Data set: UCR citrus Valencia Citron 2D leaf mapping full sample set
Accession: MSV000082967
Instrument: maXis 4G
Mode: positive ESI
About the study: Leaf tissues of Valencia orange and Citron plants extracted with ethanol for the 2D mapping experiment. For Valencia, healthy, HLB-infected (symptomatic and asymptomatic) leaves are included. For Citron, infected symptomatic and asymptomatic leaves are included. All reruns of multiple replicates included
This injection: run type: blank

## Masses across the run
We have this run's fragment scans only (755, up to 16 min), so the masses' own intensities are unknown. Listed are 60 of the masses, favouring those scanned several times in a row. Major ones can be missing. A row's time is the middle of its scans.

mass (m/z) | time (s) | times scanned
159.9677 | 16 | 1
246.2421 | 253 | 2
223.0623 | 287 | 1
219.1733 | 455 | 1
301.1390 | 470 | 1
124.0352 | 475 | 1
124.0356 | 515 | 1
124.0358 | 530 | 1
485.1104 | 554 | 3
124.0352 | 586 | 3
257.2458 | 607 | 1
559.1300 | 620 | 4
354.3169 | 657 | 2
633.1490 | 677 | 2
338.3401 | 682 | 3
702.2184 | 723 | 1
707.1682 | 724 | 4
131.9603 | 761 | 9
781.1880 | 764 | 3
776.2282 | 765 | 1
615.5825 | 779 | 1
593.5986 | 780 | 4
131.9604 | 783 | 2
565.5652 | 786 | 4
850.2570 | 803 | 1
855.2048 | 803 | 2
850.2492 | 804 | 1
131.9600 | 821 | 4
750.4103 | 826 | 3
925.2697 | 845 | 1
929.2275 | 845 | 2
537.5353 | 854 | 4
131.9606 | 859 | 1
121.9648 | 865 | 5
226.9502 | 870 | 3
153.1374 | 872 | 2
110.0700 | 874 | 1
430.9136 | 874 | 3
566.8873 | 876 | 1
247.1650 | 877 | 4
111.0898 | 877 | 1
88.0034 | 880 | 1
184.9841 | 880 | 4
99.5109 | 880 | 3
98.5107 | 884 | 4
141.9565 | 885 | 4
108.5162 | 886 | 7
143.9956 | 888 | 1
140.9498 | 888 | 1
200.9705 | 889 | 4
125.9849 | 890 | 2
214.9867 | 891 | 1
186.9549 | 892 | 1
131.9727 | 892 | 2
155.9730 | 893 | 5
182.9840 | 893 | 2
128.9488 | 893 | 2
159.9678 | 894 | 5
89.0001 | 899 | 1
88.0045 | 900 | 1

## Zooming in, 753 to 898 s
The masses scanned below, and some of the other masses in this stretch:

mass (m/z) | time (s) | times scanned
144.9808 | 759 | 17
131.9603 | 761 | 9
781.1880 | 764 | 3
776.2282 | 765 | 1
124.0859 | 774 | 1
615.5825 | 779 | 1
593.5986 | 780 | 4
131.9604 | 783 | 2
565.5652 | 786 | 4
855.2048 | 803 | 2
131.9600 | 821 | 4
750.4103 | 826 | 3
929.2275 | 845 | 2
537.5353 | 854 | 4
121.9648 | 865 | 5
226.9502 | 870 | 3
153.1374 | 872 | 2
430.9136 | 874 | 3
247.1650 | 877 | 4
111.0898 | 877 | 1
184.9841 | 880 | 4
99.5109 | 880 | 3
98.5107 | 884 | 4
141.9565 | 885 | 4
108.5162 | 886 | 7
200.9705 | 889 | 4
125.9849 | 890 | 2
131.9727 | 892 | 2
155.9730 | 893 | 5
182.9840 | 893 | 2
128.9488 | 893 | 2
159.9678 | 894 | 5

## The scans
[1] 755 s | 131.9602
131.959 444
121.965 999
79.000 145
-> Likely inorganic or metal-containing ion. A better scan would help confirm this.

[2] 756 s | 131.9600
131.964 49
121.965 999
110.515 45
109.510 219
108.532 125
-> Likely inorganic or metal-containing ion. A better scan would help confirm this.

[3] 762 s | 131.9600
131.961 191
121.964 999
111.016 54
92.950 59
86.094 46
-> Likely inorganic or metal-containing ion. A better scan would help confirm this.

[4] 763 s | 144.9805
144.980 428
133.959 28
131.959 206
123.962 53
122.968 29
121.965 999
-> Likely inorganic or metal-containing ion. A better scan would help confirm this.

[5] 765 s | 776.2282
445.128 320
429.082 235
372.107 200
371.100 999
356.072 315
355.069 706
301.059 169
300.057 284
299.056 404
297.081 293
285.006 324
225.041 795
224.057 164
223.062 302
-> Likely siloxane background ion. A better scan would help confirm this.

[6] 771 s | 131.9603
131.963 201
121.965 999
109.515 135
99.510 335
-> Likely inorganic or metal-containing ion. A better scan would help confirm this.

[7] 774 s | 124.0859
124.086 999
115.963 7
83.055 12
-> Composition C6H10N3+; not identified further. A better scan would help confirm this.

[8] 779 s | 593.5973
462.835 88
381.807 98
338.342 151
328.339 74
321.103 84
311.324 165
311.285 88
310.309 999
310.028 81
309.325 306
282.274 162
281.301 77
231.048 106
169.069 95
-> Likely formula C38H76N2O2 ([M+H]+, ion C38H77N2O2+). Class: Fatty Acyls.
Peaks:
  338.342 C22H44NO+
  310.309 C20H40NO+
  309.325 C20H41N2+
Candidates for C38H76N2O2 [M+H]+, with the chance of each:
  CCCCCCCCCCCCCCCCCC(=O)NCCNC(=O)CCCCCCCCCCCCCCCCC 0.43
  CC(C)CCCCCCCCCCCCCCC(=O)NCCNC(=O)CCCCCCCCCCCCCCC(C)C 0.06
  not listed 0.51

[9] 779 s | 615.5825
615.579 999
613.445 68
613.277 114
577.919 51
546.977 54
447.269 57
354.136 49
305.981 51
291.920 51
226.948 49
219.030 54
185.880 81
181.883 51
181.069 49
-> Comes out with scan 8, and the two masses fit one molecule, C38H76N2O2, as [M+H]+ there and [M+Na]+ here. That would make the ion C38H76N2NaO2+.

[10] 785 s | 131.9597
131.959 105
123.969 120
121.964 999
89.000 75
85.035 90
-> Likely inorganic or metal-containing ion. A better scan would help confirm this.

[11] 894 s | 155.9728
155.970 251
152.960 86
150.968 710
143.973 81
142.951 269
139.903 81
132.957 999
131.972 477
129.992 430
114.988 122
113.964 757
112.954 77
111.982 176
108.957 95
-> Likely inorganic or metal-containing ion.

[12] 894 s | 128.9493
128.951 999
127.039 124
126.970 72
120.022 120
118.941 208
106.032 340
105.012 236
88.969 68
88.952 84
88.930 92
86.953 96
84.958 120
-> Ion formula probably C2H3Cl2O2+. A better scan would help confirm this.

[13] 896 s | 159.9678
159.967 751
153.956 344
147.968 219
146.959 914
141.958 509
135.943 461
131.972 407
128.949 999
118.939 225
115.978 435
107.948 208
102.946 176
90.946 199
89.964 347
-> Likely inorganic or metal-containing ion. A better scan would help confirm this.

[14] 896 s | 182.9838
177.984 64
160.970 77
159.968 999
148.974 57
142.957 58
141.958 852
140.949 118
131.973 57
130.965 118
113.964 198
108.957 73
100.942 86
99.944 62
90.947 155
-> Likely inorganic or metal-containing ion.

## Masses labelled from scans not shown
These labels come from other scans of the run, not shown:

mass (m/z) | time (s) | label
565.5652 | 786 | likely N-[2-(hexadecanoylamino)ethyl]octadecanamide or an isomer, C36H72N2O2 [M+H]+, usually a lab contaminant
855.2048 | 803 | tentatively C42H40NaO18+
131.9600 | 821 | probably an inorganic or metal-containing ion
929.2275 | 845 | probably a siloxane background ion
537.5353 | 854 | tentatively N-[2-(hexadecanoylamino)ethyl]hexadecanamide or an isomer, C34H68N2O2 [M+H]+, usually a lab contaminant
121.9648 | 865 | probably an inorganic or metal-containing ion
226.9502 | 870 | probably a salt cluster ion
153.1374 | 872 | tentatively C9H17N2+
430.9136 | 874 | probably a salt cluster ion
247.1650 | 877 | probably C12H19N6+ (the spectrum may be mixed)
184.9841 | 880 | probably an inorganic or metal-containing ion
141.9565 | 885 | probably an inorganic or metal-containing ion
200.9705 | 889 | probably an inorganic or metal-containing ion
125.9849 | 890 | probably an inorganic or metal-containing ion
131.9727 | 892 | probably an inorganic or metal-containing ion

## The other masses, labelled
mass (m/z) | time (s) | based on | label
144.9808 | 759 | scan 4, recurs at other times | probably an inorganic or metal-containing ion (perhaps background, or a peak's tail)
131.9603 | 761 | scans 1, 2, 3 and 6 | probably an inorganic or metal-containing ion
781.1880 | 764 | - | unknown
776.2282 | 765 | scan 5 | probably a siloxane background ion
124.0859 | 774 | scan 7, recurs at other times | probably C6H10N3+ (perhaps background, or a peak's tail)
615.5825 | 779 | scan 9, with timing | probably [M+Na]+ of the molecule that gives 593.5986 (C38H76N2O2)
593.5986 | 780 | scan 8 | probably C38H76N2O2 [M+H]+
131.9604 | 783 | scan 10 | probably an inorganic or metal-containing ion
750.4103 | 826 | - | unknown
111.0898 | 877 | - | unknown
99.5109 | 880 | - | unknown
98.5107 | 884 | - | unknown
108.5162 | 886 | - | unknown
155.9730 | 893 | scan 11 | probably an inorganic or metal-containing ion
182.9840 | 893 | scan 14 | probably an inorganic or metal-containing ion
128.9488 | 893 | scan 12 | tentatively C2H3Cl2O2+
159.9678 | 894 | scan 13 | probably an inorganic or metal-containing ion

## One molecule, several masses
- At 780 s, 2 masses probably come from one molecule, C38H76N2O2: 593.5986 [M+H]+ and 615.5825 [M+Na]+.